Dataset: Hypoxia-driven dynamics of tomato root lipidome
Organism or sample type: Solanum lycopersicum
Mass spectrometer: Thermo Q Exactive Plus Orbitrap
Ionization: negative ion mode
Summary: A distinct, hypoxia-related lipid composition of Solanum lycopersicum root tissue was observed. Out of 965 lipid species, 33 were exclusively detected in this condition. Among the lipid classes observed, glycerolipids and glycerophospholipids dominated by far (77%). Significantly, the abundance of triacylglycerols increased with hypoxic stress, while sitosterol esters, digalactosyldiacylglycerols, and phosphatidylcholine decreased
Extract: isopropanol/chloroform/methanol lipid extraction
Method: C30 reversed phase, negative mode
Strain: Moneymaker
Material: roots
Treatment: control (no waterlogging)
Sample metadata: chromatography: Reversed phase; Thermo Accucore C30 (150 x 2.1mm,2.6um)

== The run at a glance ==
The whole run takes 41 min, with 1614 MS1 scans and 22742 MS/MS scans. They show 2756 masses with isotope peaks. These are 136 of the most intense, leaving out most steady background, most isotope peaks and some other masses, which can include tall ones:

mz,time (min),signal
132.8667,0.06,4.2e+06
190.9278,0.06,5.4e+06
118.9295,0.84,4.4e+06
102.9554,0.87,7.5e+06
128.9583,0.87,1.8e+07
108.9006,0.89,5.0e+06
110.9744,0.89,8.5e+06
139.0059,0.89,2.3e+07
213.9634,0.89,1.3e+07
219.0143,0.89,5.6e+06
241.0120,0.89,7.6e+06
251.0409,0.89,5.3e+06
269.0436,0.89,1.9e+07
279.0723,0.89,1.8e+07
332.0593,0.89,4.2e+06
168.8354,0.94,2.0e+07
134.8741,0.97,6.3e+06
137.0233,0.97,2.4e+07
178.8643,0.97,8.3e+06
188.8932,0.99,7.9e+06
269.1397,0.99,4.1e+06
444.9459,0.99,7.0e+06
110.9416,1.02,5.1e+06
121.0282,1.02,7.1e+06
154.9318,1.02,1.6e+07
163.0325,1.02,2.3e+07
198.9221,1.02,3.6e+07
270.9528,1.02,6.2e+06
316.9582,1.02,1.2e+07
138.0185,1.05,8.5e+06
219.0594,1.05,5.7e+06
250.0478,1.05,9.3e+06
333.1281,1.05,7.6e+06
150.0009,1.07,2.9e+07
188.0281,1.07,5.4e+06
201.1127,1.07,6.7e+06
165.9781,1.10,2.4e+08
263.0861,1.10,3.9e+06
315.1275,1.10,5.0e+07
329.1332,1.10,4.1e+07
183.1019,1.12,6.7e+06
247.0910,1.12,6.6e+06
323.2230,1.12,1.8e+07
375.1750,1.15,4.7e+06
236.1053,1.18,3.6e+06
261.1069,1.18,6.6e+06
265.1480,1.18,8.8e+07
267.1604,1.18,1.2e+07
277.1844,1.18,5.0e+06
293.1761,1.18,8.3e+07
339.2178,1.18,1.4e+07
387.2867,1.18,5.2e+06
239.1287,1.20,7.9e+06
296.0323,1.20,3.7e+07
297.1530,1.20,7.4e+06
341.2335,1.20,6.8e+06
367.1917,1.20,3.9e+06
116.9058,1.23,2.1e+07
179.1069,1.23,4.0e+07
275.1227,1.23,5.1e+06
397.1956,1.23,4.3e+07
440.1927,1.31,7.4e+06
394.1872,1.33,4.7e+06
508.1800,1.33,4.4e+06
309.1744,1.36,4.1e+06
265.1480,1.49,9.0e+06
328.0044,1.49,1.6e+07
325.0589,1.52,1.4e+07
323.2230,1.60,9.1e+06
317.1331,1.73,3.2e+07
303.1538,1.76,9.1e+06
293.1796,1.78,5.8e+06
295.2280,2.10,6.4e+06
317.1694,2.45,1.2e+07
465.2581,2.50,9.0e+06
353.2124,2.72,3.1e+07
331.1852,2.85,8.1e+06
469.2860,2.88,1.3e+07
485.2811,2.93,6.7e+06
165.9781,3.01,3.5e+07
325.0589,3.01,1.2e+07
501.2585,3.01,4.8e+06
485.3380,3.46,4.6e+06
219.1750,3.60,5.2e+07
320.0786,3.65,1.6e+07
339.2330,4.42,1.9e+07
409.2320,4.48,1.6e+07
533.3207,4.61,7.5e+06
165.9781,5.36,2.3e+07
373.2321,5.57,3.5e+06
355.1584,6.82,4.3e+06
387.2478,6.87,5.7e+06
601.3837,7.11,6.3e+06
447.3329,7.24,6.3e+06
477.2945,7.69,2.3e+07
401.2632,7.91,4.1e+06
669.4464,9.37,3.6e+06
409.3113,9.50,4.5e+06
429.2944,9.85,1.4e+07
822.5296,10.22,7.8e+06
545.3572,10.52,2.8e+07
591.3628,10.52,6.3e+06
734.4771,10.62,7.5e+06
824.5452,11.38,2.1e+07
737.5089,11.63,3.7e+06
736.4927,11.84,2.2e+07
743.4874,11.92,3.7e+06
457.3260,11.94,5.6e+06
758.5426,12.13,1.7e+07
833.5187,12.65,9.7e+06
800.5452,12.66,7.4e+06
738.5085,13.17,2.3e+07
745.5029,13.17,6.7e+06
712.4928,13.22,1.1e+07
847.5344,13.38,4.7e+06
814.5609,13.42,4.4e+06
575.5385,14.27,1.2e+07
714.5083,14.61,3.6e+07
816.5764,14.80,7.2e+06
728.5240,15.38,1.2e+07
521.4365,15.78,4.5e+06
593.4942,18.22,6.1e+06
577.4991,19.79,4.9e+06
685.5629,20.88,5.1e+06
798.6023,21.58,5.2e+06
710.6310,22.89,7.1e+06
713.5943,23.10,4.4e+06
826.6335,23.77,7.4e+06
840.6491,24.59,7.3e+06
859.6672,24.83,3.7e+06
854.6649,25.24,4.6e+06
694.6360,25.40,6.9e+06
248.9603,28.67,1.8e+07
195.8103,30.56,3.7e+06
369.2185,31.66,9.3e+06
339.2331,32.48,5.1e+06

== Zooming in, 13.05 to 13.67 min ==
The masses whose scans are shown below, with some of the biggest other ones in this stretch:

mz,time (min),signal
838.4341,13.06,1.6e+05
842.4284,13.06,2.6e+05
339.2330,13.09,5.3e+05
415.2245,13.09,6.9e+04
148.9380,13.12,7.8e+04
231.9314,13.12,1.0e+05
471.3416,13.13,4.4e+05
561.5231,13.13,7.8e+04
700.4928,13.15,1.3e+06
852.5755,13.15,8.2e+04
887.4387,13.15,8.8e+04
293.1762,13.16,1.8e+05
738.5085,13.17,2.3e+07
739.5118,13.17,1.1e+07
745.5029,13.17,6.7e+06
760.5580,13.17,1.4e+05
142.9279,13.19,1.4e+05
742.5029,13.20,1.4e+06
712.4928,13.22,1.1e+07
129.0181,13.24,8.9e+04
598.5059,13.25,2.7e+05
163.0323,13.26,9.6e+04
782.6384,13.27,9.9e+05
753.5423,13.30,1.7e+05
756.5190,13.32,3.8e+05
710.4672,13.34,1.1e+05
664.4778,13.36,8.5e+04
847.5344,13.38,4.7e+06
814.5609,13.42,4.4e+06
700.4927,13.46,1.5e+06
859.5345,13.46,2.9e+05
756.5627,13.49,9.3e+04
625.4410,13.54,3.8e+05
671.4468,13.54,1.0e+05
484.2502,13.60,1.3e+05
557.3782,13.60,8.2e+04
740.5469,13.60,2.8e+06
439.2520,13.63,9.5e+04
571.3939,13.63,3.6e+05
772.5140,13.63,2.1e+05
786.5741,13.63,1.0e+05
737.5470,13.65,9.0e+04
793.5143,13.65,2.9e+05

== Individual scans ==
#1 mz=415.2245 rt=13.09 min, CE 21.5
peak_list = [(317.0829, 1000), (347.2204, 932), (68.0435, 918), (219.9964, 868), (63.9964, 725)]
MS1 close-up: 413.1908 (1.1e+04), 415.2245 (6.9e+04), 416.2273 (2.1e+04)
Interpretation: Ion formula probably C23H31N2O5-. This ion alone may not settle the call. Some main peaks are unassigned, so the spectrum may be mixed.

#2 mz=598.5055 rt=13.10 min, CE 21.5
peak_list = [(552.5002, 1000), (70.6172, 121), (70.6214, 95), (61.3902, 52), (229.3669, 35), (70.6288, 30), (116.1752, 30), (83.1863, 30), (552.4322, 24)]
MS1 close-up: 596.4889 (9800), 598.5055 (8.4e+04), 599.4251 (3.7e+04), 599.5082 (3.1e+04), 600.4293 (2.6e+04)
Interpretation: Composition C35H68NO6-; not identified further. Estimated probability 0.99. Likely class: Sphingolipids.
Annotated peaks: 552.5002 C34H66NO4- (loss of CH2O2)

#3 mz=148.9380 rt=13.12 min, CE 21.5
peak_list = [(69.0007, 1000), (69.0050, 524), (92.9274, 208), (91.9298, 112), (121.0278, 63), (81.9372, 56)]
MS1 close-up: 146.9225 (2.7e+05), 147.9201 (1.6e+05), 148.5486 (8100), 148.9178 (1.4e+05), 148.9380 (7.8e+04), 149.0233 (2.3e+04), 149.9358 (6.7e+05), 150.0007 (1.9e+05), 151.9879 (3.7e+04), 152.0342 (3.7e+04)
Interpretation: Reads as inorganic or metal-containing ion. A better scan would help confirm this. Estimated probability 0.78. The spectrum may be mixed.

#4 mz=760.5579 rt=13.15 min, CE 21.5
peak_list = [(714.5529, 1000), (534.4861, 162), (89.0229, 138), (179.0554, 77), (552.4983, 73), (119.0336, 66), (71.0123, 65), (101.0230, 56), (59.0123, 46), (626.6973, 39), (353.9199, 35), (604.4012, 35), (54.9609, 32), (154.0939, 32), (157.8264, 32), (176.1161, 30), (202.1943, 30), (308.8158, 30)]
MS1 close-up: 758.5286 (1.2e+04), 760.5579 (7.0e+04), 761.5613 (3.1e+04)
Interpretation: Composition C41H78NO11-; not identified further. A better scan would help confirm this. Estimated probability 0.90.
Annotated peaks: 179.0554 C6H11O6- | 552.4983 C34H66NO4- | 714.5529 C40H76NO9- (loss of CH2O2)

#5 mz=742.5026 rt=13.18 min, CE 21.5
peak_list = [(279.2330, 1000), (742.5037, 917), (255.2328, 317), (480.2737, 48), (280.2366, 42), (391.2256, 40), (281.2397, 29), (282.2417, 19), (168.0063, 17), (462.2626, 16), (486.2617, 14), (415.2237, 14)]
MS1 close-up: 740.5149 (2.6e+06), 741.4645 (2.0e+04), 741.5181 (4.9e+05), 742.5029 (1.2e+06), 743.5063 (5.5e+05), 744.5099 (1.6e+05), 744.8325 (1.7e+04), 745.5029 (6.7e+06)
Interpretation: C40H73NO9P-; most likely C40H74NO9P as [M-H]-. No structure assigned. Estimated probability 0.83. Likely class: Glycerophospholipids.
Annotated peaks: 255.2328 C16H31O2- | 279.2330 C18H31O2- | 391.2256 C19H36O6P- | 480.2737 C22H43NO8P- | 742.5037 precursor
Chance of each structure for C40H74NO9P [M-H]-: CCCCCC=CCC=CCCCCCCCC(=O)OC(COC(=O)CCCCCCCCCCCCCCC)COP(=O)(O)OCCNC=O (in silico) 0.16 | something else 0.84

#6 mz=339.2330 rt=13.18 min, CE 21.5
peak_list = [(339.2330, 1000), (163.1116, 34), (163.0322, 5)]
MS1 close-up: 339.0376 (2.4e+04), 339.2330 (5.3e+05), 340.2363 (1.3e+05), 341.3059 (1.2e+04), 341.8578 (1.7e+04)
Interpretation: Composition C23H31O2-; not identified further. A better scan would help confirm this.

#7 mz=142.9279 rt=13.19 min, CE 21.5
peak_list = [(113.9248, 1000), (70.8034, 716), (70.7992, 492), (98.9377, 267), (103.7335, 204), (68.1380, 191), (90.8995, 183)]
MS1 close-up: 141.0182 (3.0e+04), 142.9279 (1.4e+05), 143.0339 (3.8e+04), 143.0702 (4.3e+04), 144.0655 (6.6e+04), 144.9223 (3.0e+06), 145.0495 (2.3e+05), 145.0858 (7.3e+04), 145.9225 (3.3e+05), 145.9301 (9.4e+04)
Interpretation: Reads as inorganic or metal-containing ion. A better scan would help confirm this. Estimated probability 0.78.

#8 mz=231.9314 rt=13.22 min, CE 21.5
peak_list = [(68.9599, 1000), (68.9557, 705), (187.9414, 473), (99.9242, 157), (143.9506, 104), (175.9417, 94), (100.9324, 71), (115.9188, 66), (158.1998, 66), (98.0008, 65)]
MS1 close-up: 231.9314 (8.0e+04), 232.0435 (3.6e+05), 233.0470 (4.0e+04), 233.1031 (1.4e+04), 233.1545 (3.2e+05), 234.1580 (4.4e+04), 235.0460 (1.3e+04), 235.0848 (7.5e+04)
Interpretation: Reads as inorganic or metal-containing ion. Estimated probability 0.80. The spectrum may be mixed.

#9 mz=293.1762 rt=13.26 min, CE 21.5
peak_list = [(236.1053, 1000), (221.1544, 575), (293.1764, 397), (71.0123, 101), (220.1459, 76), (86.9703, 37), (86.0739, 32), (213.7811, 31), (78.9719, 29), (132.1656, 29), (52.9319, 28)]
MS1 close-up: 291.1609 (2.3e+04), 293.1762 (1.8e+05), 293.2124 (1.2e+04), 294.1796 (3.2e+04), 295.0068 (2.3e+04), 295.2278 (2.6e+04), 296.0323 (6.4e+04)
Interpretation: C17H25O4-; most likely C17H26O4 as [M-H]-. No structure assigned. Estimated probability 0.99.
Annotated peaks: 221.1544 C14H21O2- (loss of C3H4O2) | 236.1053 C13H16O4-• | 293.1764 precursor
Chance of each structure for C17H26O4 [M-H]-: CC(C)(C)C1=CC(O)(CCC(=O)O)C=C(C(C)(C)C)C1=O 0.37 | CCOC(=O)C1=CC(O)(C(C)(C)C)C(=O)C(C(C)(C)C)=C1 0.04 | (3,5-ditert-butyl-4-hydroxyphenyl) 3-hydroxypropanoate, CC(C)(C)c1cc(OC(=O)CCO)cc(C(C)(C)C)c1O 0.04 | something else 0.55

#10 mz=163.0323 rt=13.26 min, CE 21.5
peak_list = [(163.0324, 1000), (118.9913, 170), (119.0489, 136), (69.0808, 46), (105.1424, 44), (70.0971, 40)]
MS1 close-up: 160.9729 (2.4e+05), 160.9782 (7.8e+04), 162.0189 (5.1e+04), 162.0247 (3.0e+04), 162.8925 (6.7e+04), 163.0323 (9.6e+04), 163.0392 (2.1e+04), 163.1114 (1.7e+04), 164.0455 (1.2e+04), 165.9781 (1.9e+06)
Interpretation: Ion formula probably C9H8OP-. May be an in-source fragment. The spectrum may be mixed.

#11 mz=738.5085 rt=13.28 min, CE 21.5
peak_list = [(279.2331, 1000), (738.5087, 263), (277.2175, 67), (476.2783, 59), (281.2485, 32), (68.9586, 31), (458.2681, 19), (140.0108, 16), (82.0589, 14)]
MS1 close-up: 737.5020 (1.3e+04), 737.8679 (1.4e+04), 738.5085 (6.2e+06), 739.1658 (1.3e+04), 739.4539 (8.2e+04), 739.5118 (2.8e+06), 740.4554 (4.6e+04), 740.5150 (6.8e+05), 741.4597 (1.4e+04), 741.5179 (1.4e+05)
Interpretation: phosphatidylethanolamine; PE 18:2_18:2; C41H74NO8P; [M-H]-.
Annotated peaks: 277.2175 C18H29O2- | 279.2331 C18H31O2- | 476.2783 C23H43NO7P- | 738.5087 precursor

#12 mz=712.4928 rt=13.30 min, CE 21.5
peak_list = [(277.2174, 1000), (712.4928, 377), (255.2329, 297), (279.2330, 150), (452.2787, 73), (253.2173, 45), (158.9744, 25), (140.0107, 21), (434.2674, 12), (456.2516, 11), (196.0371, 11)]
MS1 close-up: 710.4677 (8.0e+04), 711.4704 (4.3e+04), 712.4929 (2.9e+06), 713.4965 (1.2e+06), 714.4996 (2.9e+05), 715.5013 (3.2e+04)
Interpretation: [M-H]- of PE 16:0_18:3, C39H72NO8P (rule-based lipid annotation). Chain lengths come from the fragments; sn-positions and double-bond positions are open.
Annotated peaks: 253.2173 C16H29O2- | 255.2329 C16H31O2- | 277.2174 C18H29O2- | 279.2330 C18H31O2- | 452.2787 C21H43NO7P- | 712.4928 precursor

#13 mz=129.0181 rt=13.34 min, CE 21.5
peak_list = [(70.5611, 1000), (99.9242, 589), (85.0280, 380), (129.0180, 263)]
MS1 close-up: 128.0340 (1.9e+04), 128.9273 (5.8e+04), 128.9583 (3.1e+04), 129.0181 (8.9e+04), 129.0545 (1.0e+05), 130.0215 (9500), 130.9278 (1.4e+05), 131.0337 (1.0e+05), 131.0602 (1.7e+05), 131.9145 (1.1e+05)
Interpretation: Reads as inorganic or metal-containing ion. A better scan would help confirm this. Estimated probability 0.78. The spectrum may be mixed.

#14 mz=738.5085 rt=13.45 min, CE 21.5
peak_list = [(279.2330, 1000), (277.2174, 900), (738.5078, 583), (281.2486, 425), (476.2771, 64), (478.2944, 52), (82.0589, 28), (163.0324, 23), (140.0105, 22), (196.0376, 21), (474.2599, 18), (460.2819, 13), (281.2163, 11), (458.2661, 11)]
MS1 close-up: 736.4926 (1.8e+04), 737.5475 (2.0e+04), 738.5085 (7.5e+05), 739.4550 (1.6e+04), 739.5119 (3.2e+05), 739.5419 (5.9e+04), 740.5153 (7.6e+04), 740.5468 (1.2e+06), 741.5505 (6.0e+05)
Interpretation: phosphatidylethanolamine; PE 36:4; C41H74NO8P; [M-H]-.
Annotated peaks: 277.2174 C18H29O2- | 279.2330 C18H31O2- | 281.2486 C18H33O2- | 476.2771 C23H43NO7P- | 478.2944 C23H45NO7P- | 738.5078 precursor

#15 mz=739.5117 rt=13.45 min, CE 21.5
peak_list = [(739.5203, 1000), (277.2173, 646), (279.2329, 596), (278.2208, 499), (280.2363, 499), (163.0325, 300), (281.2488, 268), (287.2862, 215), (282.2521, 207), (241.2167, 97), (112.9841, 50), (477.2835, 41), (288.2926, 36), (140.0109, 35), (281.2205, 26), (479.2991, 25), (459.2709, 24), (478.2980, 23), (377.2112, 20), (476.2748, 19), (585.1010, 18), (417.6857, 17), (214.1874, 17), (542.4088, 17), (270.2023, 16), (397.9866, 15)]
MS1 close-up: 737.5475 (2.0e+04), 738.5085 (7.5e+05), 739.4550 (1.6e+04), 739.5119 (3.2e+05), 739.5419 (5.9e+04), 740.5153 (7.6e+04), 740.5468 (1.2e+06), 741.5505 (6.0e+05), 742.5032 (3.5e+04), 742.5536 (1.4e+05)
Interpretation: Lipid PE 36:4 (C41H74NO8P, [M-H]-); chains and positions are not fixed. The selected precursor is its M+1 isotope peak. Estimated probability 0.92.

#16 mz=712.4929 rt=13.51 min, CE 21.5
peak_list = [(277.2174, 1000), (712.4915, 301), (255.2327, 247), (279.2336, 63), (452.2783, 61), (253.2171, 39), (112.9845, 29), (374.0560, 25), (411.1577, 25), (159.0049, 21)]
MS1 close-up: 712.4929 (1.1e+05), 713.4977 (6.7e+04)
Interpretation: C39H71NO8P-; most likely C39H72NO8P as [M-H]-. No structure assigned. Estimated probability 0.97. Likely class: Glycerophospholipids.
Annotated peaks: 255.2327 C16H31O2- | 277.2174 C18H29O2- | 279.2336 C18H31O2- | 452.2783 C21H43NO7P- | 712.4915 precursor

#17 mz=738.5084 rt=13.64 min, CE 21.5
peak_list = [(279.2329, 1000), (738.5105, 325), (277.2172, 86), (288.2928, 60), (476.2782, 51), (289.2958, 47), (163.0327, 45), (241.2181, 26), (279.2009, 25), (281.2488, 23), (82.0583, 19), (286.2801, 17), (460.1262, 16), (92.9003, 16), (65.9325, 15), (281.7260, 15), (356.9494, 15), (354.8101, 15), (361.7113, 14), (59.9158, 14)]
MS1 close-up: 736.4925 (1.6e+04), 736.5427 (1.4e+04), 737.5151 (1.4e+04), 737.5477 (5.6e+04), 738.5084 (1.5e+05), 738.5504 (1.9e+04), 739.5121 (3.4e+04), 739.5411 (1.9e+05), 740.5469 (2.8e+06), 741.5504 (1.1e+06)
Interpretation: C41H73NO8P-; most likely C41H74NO8P as [M-H]-. No structure assigned. Estimated probability 0.95. Likely class: Glycerophospholipids.
Annotated peaks: 277.2172 C18H29O2- | 279.2329 C18H31O2- | 476.2782 C23H43NO7P- | 738.5105 precursor

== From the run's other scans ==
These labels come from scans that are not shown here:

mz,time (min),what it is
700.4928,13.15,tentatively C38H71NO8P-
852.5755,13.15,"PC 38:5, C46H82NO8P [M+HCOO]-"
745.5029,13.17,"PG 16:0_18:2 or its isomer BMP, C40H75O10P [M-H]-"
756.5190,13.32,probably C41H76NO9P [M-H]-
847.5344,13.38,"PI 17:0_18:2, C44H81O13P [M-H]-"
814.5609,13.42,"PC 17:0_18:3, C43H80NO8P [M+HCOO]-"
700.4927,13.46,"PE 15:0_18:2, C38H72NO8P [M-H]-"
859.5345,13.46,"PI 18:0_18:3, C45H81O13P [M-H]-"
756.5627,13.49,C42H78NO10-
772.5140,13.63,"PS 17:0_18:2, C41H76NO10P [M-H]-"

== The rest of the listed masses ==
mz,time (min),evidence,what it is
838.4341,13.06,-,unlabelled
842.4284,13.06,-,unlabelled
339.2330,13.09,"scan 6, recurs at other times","probably C23H31O2- (perhaps background, or a peak's tail)"
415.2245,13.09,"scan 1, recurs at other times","tentatively C23H31N2O5- (the spectrum may be mixed) (perhaps background, or a peak's tail)"
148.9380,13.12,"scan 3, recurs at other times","probably an inorganic or metal-containing ion (perhaps background, or a peak's tail)"
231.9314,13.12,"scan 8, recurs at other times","probably an inorganic or metal-containing ion (perhaps background, or a peak's tail)"
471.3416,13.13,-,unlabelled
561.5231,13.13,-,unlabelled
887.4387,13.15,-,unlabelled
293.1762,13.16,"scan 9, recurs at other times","probably C17H26O4 [M-H]- (perhaps background, or a peak's tail)"
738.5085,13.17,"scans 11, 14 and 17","PE 18:2_18:2, C41H74NO8P [M-H]-"
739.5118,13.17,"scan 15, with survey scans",probably an isotope peak of 738.5085
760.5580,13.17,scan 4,probably C41H78NO11-
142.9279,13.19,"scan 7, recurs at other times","probably an inorganic or metal-containing ion (perhaps background, or a peak's tail)"
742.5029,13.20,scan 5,probably C40H74NO9P [M-H]-
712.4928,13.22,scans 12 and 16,"PE 16:0_18:3, C39H72NO8P [M-H]-"
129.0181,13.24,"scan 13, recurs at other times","probably an inorganic or metal-containing ion (perhaps background, or a peak's tail)"
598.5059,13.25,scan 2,C35H68NO6-
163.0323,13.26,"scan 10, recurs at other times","tentatively C9H8OP- (the spectrum may be mixed) (perhaps background, or a peak's tail)"
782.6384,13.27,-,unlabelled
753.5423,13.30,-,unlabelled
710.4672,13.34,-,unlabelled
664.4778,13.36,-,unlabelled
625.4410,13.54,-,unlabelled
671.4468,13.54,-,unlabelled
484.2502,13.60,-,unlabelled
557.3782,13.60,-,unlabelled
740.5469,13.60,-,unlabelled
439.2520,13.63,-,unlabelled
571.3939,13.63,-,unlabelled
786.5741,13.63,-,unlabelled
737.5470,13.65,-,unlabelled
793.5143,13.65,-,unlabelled